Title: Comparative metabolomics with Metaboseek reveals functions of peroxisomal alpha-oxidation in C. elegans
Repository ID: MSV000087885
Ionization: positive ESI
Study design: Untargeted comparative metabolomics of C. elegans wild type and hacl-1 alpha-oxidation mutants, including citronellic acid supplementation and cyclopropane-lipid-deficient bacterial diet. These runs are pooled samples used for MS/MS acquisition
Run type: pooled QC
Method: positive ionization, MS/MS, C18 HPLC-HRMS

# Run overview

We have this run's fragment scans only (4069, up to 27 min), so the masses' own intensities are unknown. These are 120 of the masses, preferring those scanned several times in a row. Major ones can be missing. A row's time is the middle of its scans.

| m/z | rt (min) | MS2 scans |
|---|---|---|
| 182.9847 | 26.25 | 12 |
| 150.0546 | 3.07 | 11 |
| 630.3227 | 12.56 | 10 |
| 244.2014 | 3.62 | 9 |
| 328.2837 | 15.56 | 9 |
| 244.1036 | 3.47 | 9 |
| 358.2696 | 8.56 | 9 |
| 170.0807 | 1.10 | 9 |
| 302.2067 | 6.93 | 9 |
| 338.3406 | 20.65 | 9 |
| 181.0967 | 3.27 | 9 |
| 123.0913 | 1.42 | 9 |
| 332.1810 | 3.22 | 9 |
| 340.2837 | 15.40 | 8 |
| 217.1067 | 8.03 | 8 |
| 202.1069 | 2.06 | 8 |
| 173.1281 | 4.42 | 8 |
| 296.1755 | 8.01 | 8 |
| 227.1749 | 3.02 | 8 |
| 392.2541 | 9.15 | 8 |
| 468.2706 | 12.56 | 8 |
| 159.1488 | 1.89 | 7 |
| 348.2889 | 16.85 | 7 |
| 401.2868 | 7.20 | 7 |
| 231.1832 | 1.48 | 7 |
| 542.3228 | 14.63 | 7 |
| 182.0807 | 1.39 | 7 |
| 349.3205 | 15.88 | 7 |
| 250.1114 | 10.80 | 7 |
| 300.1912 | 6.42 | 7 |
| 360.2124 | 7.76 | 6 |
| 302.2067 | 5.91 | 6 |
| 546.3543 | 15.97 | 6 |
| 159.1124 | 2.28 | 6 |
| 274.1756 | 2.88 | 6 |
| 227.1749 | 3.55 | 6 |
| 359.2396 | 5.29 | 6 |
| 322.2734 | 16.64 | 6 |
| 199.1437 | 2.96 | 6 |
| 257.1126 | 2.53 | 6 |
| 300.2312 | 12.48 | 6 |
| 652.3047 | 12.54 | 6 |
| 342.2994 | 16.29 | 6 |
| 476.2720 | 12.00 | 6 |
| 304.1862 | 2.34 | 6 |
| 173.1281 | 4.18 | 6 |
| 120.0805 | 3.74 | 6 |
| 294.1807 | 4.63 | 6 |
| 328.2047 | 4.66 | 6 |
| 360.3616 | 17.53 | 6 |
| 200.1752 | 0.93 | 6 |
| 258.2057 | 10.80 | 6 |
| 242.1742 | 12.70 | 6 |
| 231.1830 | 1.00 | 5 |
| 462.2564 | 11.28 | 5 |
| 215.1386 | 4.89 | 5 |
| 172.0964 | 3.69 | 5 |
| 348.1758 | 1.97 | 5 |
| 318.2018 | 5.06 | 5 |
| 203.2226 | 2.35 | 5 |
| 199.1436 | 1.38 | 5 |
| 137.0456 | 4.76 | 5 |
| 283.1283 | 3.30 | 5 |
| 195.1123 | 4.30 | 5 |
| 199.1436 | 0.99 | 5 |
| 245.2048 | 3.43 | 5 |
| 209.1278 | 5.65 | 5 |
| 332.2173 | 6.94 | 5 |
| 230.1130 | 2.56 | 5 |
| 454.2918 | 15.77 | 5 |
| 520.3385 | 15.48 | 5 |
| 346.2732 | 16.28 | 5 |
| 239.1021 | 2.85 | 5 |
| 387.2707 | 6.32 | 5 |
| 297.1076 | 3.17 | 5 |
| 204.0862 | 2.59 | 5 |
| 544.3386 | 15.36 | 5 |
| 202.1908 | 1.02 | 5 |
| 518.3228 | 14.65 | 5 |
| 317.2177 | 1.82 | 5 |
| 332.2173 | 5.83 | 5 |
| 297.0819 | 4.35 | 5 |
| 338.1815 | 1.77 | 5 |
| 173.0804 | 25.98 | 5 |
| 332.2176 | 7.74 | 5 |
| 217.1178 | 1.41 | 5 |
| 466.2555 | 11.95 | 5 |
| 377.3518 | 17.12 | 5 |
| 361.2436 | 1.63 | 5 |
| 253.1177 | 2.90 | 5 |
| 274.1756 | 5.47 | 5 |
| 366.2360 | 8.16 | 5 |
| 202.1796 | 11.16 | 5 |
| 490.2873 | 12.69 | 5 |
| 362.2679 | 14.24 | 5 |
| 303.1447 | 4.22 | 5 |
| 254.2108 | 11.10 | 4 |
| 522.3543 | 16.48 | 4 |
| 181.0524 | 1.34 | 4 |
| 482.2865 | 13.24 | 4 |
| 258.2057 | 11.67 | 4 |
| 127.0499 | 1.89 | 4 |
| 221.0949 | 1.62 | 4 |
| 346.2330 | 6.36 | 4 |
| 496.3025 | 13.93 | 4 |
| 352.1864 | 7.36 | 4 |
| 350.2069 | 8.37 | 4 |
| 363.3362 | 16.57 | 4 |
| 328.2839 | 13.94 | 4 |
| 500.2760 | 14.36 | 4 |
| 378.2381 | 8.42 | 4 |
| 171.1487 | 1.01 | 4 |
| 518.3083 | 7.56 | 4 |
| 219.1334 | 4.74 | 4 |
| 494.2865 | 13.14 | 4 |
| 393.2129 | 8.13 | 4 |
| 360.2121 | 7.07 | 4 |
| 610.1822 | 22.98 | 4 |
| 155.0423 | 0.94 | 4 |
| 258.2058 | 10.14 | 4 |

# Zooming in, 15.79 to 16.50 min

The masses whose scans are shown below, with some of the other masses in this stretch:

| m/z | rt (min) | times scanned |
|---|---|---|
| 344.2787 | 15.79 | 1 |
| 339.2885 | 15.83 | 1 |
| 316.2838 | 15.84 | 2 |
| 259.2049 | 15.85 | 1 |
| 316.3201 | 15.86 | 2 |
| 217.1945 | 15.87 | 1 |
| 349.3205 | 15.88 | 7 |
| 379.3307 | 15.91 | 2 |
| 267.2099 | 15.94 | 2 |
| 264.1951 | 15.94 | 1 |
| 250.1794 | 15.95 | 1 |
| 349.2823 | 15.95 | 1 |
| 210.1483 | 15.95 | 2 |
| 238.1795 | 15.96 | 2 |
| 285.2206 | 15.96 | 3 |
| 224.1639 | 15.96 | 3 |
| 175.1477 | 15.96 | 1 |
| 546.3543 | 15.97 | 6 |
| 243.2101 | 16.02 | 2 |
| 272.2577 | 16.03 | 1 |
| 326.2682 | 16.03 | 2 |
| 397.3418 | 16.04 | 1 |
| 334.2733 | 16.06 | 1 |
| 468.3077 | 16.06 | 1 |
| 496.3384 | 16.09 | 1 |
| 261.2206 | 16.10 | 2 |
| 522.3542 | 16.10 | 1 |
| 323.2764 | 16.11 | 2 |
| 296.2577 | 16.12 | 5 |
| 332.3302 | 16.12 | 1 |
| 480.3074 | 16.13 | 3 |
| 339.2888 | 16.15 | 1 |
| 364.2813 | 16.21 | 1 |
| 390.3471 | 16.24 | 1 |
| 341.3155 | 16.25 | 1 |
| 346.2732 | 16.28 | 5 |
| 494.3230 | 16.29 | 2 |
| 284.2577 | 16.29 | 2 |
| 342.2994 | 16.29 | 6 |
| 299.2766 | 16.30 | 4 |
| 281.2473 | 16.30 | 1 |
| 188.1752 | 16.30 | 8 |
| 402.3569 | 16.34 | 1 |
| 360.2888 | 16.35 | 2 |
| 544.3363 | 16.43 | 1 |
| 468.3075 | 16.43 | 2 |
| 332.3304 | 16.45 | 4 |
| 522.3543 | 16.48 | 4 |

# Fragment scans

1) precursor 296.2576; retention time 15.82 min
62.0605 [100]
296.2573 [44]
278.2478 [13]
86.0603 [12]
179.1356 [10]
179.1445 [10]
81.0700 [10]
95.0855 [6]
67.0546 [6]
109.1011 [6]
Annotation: N-acylethanolamine; NAE 16:2; C18H33NO2; [M+H]+.
Annotated peaks: 296.2573 = precursor; 278.2478 = C18H32NO+ loss of H2O; 109.1011 = C8H13+ loss of C10H21NO2; 95.0855 = C7H11+; 86.0603 = C4H8NO+; 81.0700 = C6H9+; 67.0546 = C5H7+; 62.0605 = C2H8NO+

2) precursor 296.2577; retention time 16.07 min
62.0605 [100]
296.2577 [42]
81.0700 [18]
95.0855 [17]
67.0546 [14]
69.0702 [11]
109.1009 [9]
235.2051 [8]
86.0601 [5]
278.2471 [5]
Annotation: N-acylethanolamine; NAE 16:2; C18H33NO2; [M+H]+.
Annotated peaks: 296.2577 = precursor; 278.2471 = C18H32NO+ loss of H2O; 235.2051 = C16H27O+ loss of C2H7NO; 109.1009 = C8H13+ loss of C10H21NO2; 95.0855 = C7H11+; 86.0601 = C4H8NO+; 81.0700 = C6H9+; 69.0702 = C5H9+; 67.0546 = C5H7+; 62.0605 = C2H8NO+

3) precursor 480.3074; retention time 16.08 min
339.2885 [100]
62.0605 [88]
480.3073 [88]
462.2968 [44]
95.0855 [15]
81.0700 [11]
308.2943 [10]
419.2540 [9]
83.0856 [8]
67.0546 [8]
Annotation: LPE 18:1, C23H46NO7P, [M+H]+; lysophosphatidylethanolamine by its class-specific fragments.
Annotated peaks: 480.3073 = precursor; 462.2968 = C23H45NO6P+ loss of H2O; 419.2540 = C21H40O6P+ loss of C2H7NO; 339.2885 = C21H39O3+ loss of C2H8NO4P; 308.2943 = C20H38NO+ loss of C3H9O6P; 95.0855 = C7H11+; 83.0856 = C6H11+; 81.0700 = C6H9+; 67.0546 = C5H7+; 62.0605 = C2H8NO+

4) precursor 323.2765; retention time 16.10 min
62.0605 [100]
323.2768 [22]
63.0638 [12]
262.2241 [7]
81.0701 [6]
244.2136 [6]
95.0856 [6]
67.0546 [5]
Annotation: Low-mass fragments fit 95.0856 C7H11+, 81.0701 C6H9+. No formula scored well. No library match.

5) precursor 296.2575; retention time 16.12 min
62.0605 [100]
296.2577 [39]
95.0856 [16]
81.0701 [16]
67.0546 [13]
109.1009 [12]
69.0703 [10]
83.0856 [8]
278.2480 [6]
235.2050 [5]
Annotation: [M+H]+ of NAE 16:2, C18H33NO2 (rule-based lipid annotation).
Annotated peaks: 296.2577 = precursor; 278.2480 = C18H32NO+ loss of H2O; 235.2050 = C16H27O+ loss of C2H7NO; 109.1009 = C8H13+ loss of C10H21NO2; 95.0856 = C7H11+; 83.0856 = C6H11+; 81.0701 = C6H9+; 69.0703 = C5H9+; 67.0546 = C5H7+; 62.0605 = C2H8NO+

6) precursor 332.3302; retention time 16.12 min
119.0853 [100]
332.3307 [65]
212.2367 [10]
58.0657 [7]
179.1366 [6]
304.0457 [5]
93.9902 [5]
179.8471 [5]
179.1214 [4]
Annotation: Low-mass fragments fit 119.0853 C9H11+. Formula candidates: C23H42N+, score 0.28. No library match.

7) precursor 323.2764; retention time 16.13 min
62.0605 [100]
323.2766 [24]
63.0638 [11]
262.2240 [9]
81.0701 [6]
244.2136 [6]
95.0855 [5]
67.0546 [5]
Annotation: Low-mass fragments fit 95.0855 C7H11+, 81.0701 C6H9+. No formula scored well. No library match.

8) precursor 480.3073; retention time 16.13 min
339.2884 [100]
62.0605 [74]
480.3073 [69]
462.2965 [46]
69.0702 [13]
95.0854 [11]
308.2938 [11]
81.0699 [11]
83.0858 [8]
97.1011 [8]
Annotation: Fragments are those of a lysophosphatidylethanolamine. Mass fits LPE 18:1, C23H46NO7P, as [M+H]+.
Annotated peaks: 480.3073 = precursor; 462.2965 = C23H45NO6P+ loss of H2O; 339.2884 = C21H39O3+ loss of C2H8NO4P; 308.2938 = C20H38NO+ loss of C3H9O6P; 97.1011 = C7H13+; 95.0854 = C7H11+; 83.0858 = C6H11+; 81.0699 = C6H9+; 69.0702 = C5H9+; 62.0605 = C2H8NO+

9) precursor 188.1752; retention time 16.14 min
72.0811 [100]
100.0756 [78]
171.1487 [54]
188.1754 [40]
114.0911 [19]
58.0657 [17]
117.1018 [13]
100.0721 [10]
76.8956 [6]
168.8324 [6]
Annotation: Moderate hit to N1-Acetylspermidine, CC(=O)NCCCNCCCCN; C9H21N3O as [M+H]+. The formula is firmer than the structure.
Annotated peaks: 188.1754 = precursor; 171.1487 = C9H19N2O+ loss of NH3; 117.1018 = C5H13N2O+ loss of C4H9N; 114.0911 = C6H12NO+ loss of C3H10N2; 100.0756 = C5H10NO+ loss of C4H12N2; 72.0811 = C4H10N+ loss of C5H12N2O; 58.0657 = C3H8N+ loss of C6H14N2O

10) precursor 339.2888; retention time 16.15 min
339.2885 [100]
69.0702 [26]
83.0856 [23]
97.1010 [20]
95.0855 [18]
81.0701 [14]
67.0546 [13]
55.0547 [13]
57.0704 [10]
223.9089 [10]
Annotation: The ion is C21H39O3+. Likely class: Glycerolipids. May be an in-source fragment.
Annotated peaks: 339.2885 = precursor; 97.1010 = C7H13+; 95.0855 = C7H11+; 83.0856 = C6H11+; 81.0701 = C6H9+; 69.0702 = C5H9+; 67.0546 = C5H7+; 57.0704 = C4H9+; 55.0547 = C4H7+

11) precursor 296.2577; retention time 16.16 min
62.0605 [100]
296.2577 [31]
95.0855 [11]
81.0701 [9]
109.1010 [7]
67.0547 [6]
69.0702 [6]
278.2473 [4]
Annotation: Fragments are those of a N-acylethanolamine. Mass fits NAE 16:2, C18H33NO2, as [M+H]+. The chain is known only by its carbons and double bonds.
Annotated peaks: 296.2577 = precursor; 278.2473 = C18H32NO+ loss of H2O; 109.1010 = C8H13+ loss of C10H21NO2; 95.0855 = C7H11+; 81.0701 = C6H9+; 69.0702 = C5H9+; 67.0547 = C5H7+; 62.0605 = C2H8NO+

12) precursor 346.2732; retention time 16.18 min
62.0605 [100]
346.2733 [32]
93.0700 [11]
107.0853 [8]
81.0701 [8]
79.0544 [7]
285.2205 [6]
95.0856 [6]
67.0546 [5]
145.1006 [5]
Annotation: Level 3: NAE 20:5 | C22H35NO2 | [M+H]+. Double-bond position and branching are not determined.
Annotated peaks: 346.2733 = precursor; 285.2205 = C20H29O+ loss of C2H7NO; 145.1006 = C11H13+; 107.0853 = C8H11+; 95.0856 = C7H11+; 93.0700 = C7H9+; 81.0701 = C6H9+; 79.0544 = C6H7+; 67.0546 = C5H7+; 62.0605 = C2H8NO+

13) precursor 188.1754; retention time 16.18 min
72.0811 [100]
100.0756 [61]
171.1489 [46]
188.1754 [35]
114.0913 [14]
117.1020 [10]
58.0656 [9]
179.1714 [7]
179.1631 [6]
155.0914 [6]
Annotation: Likely N8-Acetylspermidine, CC(=O)NCCCCNCCCN or a close isomer (C9H21N3O, [M+H]+). Likely class: Carboximidic acids and derivatives.
Annotated peaks: 188.1754 = precursor; 171.1489 = C9H19N2O+ loss of NH3; 117.1020 = C5H13N2O+ loss of C4H9N; 114.0913 = C6H12NO+ loss of C3H10N2; 100.0756 = C5H10NO+ loss of C4H12N2; 72.0811 = C4H10N+ loss of C5H12N2O; 58.0656 = C3H8N+ loss of C6H14N2O

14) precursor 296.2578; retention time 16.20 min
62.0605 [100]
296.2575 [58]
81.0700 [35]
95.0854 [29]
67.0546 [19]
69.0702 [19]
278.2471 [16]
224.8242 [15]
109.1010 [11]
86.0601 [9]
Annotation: Lipid: NAE 16:2 (C18H33NO2, [M+H]+). Double-bond position and branching are not determined.
Annotated peaks: 296.2575 = precursor; 278.2471 = C18H32NO+ loss of H2O; 109.1010 = C8H13+ loss of C10H21NO2; 95.0854 = C7H11+; 86.0601 = C4H8NO+; 81.0700 = C6H9+; 69.0702 = C5H9+; 67.0546 = C5H7+; 62.0605 = C2H8NO+

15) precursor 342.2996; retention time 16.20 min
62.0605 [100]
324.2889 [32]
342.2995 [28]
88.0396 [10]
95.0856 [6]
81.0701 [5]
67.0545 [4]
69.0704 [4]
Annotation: C20H40NO3+; most likely C20H39NO3 as [M+H]+. No structure assigned. Likely class: Organonitrogen compounds.
Annotated peaks: 342.2995 = precursor; 324.2889 = C20H38NO2+ loss of H2O; 95.0856 = C7H11+; 88.0396 = C3H6NO2+; 81.0701 = C6H9+; 69.0704 = C5H9+; 67.0545 = C5H7+; 62.0605 = C2H8NO+

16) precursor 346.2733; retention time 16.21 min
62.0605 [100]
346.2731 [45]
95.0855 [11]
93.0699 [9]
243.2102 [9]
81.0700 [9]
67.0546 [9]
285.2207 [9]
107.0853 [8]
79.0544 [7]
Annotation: Level 3: NAE 20:5 | C22H35NO2 | [M+H]+.
Annotated peaks: 346.2731 = precursor; 285.2207 = C20H29O+ loss of C2H7NO; 243.2102 = C18H27+ loss of C4H9NO2; 107.0853 = C8H11+; 95.0855 = C7H11+; 93.0699 = C7H9+; 81.0700 = C6H9+; 79.0544 = C6H7+; 67.0546 = C5H7+; 62.0605 = C2H8NO+

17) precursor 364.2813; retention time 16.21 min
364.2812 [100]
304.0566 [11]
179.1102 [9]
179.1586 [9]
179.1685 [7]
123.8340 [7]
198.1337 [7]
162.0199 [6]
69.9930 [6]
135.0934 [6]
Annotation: Elutes with scan 15, and the two masses fit one molecule, C20H39NO3, as [M+H]+ there and [M+Na]+ here. So this ion is probably C20H39NNaO3+.

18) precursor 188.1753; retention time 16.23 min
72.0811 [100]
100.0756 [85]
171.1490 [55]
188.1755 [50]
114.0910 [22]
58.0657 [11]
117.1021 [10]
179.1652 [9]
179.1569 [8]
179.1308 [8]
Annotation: [M+H]+ of C9H21N3O; best candidate, uncertain: N1-Acetylspermidine, CC(=O)NCCCNCCCCN. Likely class: Carboximidic acids and derivatives.
Possible structures for C9H21N3O [M+H]+ (probability): N1-Acetylspermidine, CC(=O)NCCCNCCCCN, p=0.51; not listed, p=0.49
Annotated peaks: 188.1755 = precursor; 171.1490 = C9H19N2O+ loss of NH3; 117.1021 = C5H13N2O+ loss of C4H9N; 114.0910 = C6H12NO+ loss of C3H10N2; 100.0756 = C5H10NO+ loss of C4H12N2; 72.0811 = C4H10N+ loss of C5H12N2O; 58.0657 = C3H8N+ loss of C6H14N2O

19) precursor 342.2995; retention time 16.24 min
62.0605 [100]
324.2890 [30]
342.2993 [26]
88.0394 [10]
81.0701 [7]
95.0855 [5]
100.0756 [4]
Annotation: C20H40NO3+; most likely C20H39NO3 as [M+H]+. No structure assigned. Likely class: Organonitrogen compounds.
Annotated peaks: 342.2993 = precursor; 324.2890 = C20H38NO2+ loss of H2O; 100.0756 = C5H10NO+; 95.0855 = C7H11+; 88.0394 = C3H6NO2+; 81.0701 = C6H9+; 62.0605 = C2H8NO+

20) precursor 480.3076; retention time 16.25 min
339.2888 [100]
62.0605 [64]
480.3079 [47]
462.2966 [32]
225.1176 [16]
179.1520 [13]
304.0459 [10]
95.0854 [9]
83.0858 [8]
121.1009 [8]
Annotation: [M+H]+ of LPE 18:1, C23H46NO7P (rule-based lipid annotation).
Annotated peaks: 480.3079 = precursor; 462.2966 = C23H45NO6P+ loss of H2O; 339.2888 = C21H39O3+ loss of C2H8NO4P; 121.1009 = C9H13+; 95.0854 = C7H11+; 83.0858 = C6H11+; 62.0605 = C2H8NO+

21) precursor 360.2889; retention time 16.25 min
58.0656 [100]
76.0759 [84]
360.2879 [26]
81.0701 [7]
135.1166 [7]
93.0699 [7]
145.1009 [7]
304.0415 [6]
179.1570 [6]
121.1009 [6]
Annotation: A weak lead: FA 20:5 amide of isopropanolamine, C23H37NO2, [M+H]+.
Annotated peaks: 360.2879 = precursor; 145.1009 = C11H13+; 135.1166 = C10H15+; 121.1009 = C9H13+; 93.0699 = C7H9+; 81.0701 = C6H9+; 76.0759 = C3H10NO+; 58.0656 = C3H8N+

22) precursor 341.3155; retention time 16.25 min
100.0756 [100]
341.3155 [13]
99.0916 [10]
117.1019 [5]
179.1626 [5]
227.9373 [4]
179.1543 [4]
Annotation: The ion is C20H41N2O2+.
Annotated peaks: 341.3155 = precursor; 179.1543 = C11H19N2+; 117.1019 = C5H13N2O+; 100.0756 = C5H10NO+; 99.0916 = C5H11N2+

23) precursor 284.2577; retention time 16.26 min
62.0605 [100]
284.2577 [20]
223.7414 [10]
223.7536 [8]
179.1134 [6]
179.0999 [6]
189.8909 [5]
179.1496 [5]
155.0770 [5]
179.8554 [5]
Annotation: Lipid: NAE 15:1 (C17H33NO2, [M+H]+). Double-bond position and branching are not determined.
Annotated peaks: 284.2577 = precursor; 62.0605 = C2H8NO+

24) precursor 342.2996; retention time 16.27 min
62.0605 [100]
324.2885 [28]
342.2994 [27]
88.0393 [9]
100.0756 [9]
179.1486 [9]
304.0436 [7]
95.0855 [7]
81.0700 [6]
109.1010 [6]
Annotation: C20H40NO3+; most likely C20H39NO3 as [M+H]+. No structure assigned. Likely class: Organonitrogen compounds.
Annotated peaks: 342.2994 = precursor; 324.2885 = C20H38NO2+ loss of H2O; 109.1010 = C8H13+; 100.0756 = C5H10NO+; 95.0855 = C7H11+; 88.0393 = C3H6NO2+; 81.0700 = C6H9+; 62.0605 = C2H8NO+

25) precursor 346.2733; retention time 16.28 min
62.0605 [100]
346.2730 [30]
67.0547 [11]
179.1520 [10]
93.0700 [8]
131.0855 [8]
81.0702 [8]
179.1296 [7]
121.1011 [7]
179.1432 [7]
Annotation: NAE 20:5, C22H35NO2, [M+H]+; N-acylethanolamine by its class-specific fragments. Double-bond position and branching are not determined.
Annotated peaks: 346.2730 = precursor; 179.1432 = C12H19O+ loss of C10H17NO; 131.0855 = C10H11+; 121.1011 = C9H13+; 93.0700 = C7H9+; 81.0702 = C6H9+; 67.0547 = C5H7+; 62.0605 = C2H8NO+

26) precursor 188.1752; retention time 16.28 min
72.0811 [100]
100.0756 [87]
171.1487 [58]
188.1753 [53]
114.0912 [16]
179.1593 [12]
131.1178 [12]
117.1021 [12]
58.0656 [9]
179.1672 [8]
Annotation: Likely N8-Acetylspermidine, CC(=O)NCCCCNCCCN or a close isomer (C9H21N3O, [M+H]+). Likely class: Carboximidic acids and derivatives.
Annotated peaks: 188.1753 = precursor; 171.1487 = C9H19N2O+ loss of NH3; 131.1178 = C6H15N2O+ loss of C3H7N; 117.1021 = C5H13N2O+ loss of C4H9N; 114.0912 = C6H12NO+ loss of C3H10N2; 100.0756 = C5H10NO+ loss of C4H12N2; 72.0811 = C4H10N+ loss of C5H12N2O; 58.0656 = C3H8N+ loss of C6H14N2O

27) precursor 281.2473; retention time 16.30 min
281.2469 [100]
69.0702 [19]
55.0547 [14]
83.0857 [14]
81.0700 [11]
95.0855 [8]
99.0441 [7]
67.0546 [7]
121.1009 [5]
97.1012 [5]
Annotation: The ion is C18H33O2+.
Annotated peaks: 281.2469 = precursor; 121.1009 = C9H13+ loss of C9H20O2; 99.0441 = C5H7O2+ loss of C13H26; 97.1012 = C7H13+ loss of C11H20O2; 95.0855 = C7H11+ loss of C11H22O2; 83.0857 = C6H11+ loss of C12H22O2; 81.0700 = C6H9+; 69.0702 = C5H9+; 67.0546 = C5H7+; 55.0547 = C4H7+

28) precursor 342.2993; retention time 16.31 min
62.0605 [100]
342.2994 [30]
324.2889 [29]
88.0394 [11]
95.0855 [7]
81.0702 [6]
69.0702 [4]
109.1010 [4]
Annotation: C20H40NO3+; most likely C20H39NO3 as [M+H]+. No structure assigned. Likely class: Organonitrogen compounds.
Annotated peaks: 342.2994 = precursor; 324.2889 = C20H38NO2+ loss of H2O; 109.1010 = C8H13+; 95.0855 = C7H11+; 88.0394 = C3H6NO2+; 81.0702 = C6H9+; 69.0702 = C5H9+; 62.0605 = C2H8NO+

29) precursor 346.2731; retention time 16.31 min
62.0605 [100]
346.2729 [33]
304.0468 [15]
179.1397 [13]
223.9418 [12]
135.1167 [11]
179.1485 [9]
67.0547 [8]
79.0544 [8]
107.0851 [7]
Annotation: Lipid: NAE 20:5 (C22H35NO2, [M+H]+).
Annotated peaks: 346.2729 = precursor; 135.1167 = C10H15+; 107.0851 = C8H11+; 79.0544 = C6H7+; 67.0547 = C5H7+; 62.0605 = C2H8NO+

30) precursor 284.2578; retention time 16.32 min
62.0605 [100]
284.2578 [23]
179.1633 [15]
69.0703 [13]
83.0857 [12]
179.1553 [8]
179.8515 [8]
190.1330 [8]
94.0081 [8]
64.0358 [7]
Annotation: [M+H]+ of NAE 15:1, C17H33NO2 (rule-based lipid annotation). The chain is known only by its carbons and double bonds.
Annotated peaks: 284.2578 = precursor; 83.0857 = C6H11+; 69.0703 = C5H9+; 62.0605 = C2H8NO+

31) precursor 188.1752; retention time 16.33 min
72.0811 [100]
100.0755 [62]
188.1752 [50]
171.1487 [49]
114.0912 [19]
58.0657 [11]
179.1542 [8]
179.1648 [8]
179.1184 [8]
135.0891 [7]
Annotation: [M+H]+ of C9H21N3O; best candidate, uncertain: N1-Acetylspermidine, CC(=O)NCCCNCCCCN.
Possible structures for C9H21N3O [M+H]+ (probability): N1-Acetylspermidine, CC(=O)NCCCNCCCCN, p=0.51; not listed, p=0.49
Annotated peaks: 188.1752 = precursor; 171.1487 = C9H19N2O+ loss of NH3; 114.0912 = C6H12NO+ loss of C3H10N2; 100.0755 = C5H10NO+ loss of C4H12N2; 72.0811 = C4H10N+ loss of C5H12N2O; 58.0657 = C3H8N+ loss of C6H14N2O

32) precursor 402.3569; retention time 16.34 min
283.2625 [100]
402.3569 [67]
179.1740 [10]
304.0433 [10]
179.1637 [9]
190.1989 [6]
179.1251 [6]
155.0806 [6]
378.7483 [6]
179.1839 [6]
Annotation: Tentative composition C23H48NO4+.
Annotated peaks: 402.3569 = precursor; 283.2625 = C18H35O2+ loss of C5H13NO2

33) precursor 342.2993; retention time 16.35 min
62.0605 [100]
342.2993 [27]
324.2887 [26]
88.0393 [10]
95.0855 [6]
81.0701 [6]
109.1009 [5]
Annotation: C20H40NO3+; most likely C20H39NO3 as [M+H]+. No structure assigned. Likely class: Organonitrogen compounds.
Annotated peaks: 342.2993 = precursor; 324.2887 = C20H38NO2+ loss of H2O; 109.1009 = C8H13+; 95.0855 = C7H11+; 88.0393 = C3H6NO2+; 81.0701 = C6H9+; 62.0605 = C2H8NO+

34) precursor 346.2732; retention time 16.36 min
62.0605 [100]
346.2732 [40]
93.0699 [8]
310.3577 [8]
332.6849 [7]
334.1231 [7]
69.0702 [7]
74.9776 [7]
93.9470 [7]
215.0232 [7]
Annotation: Lipid: NAE 20:5 (C22H35NO2, [M+H]+). Double-bond position and branching are not determined.
Annotated peaks: 346.2732 = precursor; 93.0699 = C7H9+; 69.0702 = C5H9+; 62.0605 = C2H8NO+

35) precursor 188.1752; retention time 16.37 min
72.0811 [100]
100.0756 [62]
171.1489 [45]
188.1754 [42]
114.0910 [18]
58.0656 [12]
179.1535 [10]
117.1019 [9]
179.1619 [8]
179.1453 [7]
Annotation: [M+H]+ of C9H21N3O; best candidate, uncertain: N1-Acetylspermidine, CC(=O)NCCCNCCCCN. Likely class: Carboximidic acids and derivatives.
Possible structures for C9H21N3O [M+H]+ (probability): N1-Acetylspermidine, CC(=O)NCCCNCCCCN, p=0.51; not listed, p=0.49
Annotated peaks: 188.1754 = precursor; 171.1489 = C9H19N2O+ loss of NH3; 117.1019 = C5H13N2O+ loss of C4H9N; 114.0910 = C6H12NO+ loss of C3H10N2; 100.0756 = C5H10NO+ loss of C4H12N2; 72.0811 = C4H10N+ loss of C5H12N2O; 58.0656 = C3H8N+ loss of C6H14N2O

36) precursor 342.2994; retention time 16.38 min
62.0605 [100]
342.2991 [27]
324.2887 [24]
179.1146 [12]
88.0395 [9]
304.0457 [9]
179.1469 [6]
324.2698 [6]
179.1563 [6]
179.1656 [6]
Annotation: C20H40NO3+; most likely C20H39NO3 as [M+H]+. No structure assigned.
Annotated peaks: 342.2991 = precursor; 324.2887 = C20H38NO2+ loss of H2O; 88.0395 = C3H6NO2+; 62.0605 = C2H8NO+

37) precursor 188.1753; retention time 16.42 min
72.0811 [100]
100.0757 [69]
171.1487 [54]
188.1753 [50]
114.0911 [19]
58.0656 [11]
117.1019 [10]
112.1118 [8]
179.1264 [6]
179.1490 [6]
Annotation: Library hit: N1-Acetylspermidine; C9H21N3O; [M+H]+; CC(=O)NCCCNCCCCN. (Carboximidic acids and derivatives).
Annotated peaks: 188.1753 = precursor; 171.1487 = C9H19N2O+ loss of NH3; 117.1019 = C5H13N2O+ loss of C4H9N; 114.0911 = C6H12NO+ loss of C3H10N2; 112.1118 = C7H14N+ loss of C2H8N2O; 100.0757 = C5H10NO+ loss of C4H12N2; 72.0811 = C4H10N+ loss of C5H12N2O; 58.0656 = C3H8N+ loss of C6H14N2O

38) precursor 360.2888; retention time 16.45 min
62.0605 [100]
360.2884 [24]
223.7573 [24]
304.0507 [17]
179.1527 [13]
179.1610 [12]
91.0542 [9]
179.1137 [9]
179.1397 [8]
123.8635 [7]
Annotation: [M+H]+ of NAE 21:5, C23H37NO2 (rule-based lipid annotation).
Annotated peaks: 360.2884 = precursor; 91.0542 = C7H7+; 62.0605 = C2H8NO+

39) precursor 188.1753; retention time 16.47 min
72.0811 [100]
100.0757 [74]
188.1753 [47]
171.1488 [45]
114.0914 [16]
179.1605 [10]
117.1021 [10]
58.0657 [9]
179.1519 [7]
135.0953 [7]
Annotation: [M+H]+ of C9H21N3O; best candidate, uncertain: N1-Acetylspermidine, CC(=O)NCCCNCCCCN. Likely class: Carboximidic acids and derivatives.
Possible structures for C9H21N3O [M+H]+ (probability): N1-Acetylspermidine, CC(=O)NCCCNCCCCN, p=0.51; not listed, p=0.49
Annotated peaks: 188.1753 = precursor; 171.1488 = C9H19N2O+ loss of NH3; 117.1021 = C5H13N2O+ loss of C4H9N; 114.0914 = C6H12NO+ loss of C3H10N2; 100.0757 = C5H10NO+ loss of C4H12N2; 72.0811 = C4H10N+ loss of C5H12N2O; 58.0657 = C3H8N+ loss of C6H14N2O

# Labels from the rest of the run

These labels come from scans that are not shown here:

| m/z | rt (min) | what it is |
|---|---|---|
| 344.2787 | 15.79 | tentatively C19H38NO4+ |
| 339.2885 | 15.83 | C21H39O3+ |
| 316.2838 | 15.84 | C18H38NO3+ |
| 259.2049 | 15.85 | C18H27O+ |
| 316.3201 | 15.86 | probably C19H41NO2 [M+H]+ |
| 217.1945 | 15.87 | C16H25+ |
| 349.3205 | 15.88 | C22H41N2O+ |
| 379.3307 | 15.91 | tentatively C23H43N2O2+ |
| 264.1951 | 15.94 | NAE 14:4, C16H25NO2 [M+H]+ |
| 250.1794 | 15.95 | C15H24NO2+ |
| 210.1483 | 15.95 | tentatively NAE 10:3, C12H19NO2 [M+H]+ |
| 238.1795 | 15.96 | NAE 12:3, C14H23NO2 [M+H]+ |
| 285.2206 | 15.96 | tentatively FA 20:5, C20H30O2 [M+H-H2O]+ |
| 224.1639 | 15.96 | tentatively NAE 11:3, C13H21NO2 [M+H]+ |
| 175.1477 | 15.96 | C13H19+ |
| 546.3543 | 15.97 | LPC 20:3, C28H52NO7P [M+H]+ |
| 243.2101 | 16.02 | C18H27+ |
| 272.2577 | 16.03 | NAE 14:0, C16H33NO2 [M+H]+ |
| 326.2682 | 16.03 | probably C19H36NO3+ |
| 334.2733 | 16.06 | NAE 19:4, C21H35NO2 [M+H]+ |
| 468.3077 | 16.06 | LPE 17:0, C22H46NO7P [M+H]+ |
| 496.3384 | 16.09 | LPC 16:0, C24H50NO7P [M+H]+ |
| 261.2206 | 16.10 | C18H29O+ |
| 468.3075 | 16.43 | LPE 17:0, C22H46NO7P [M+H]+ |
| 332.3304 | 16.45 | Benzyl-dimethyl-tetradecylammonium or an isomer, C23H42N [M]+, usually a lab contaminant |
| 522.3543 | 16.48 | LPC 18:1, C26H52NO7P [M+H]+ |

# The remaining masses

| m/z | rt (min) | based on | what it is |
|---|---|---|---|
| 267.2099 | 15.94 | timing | probably [M+H-2H2O]+ of the molecule that gives 285.2206 (tentatively FA 20:5) |
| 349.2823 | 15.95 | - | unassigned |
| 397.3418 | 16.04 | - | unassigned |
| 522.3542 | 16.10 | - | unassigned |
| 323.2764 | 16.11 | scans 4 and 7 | unassigned |
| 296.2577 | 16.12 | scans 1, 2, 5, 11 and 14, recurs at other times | NAE 16:2, C18H33NO2 [M+H]+ (perhaps background, or a peak's tail) |
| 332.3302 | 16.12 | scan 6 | unassigned |
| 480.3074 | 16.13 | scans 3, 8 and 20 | LPE 18:1, C23H46NO7P [M+H]+ |
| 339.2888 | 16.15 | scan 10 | C21H39O3+ |
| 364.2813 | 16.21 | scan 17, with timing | probably [M+Na]+ of the molecule that gives 342.2994 (C20H39NO3) |
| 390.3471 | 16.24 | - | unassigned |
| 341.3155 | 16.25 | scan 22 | C20H41N2O2+ |
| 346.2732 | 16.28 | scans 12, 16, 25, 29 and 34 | NAE 20:5, C22H35NO2 [M+H]+ |
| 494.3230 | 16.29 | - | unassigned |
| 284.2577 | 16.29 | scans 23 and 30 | NAE 15:1, C17H33NO2 [M+H]+ |
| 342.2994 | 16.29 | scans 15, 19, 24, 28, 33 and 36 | probably C20H39NO3 [M+H]+ |
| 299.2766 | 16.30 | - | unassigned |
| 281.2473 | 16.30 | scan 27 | C18H33O2+ |
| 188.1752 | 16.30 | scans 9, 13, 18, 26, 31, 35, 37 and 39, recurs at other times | likely N8-Acetylspermidine or an isomer, C9H21N3O [M+H]+ (perhaps background, or a peak's tail) |
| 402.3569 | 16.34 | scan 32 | tentatively C23H48NO4+ |
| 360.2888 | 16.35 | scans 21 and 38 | NAE 21:5, C23H37NO2 [M+H]+ |
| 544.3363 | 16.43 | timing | probably [M+Na]+ of the molecule that gives 522.3543 (LPC 18:1) |

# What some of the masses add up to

- At 15.96 min, 2 masses probably come from one molecule, tentatively FA 20:5 (C20H30O2): 285.2206 [M+H-H2O]+ and 267.2099 [M+H-2H2O]+.
- At 16.29 min, 2 masses probably come from one molecule, C20H39NO3: 342.2994 [M+H]+ and 364.2813 [M+Na]+.
- At 16.48 min, 2 masses probably come from one molecule, LPC 18:1 (C26H52NO7P): 522.3543 [M+H]+ and 544.3363 [M+Na]+.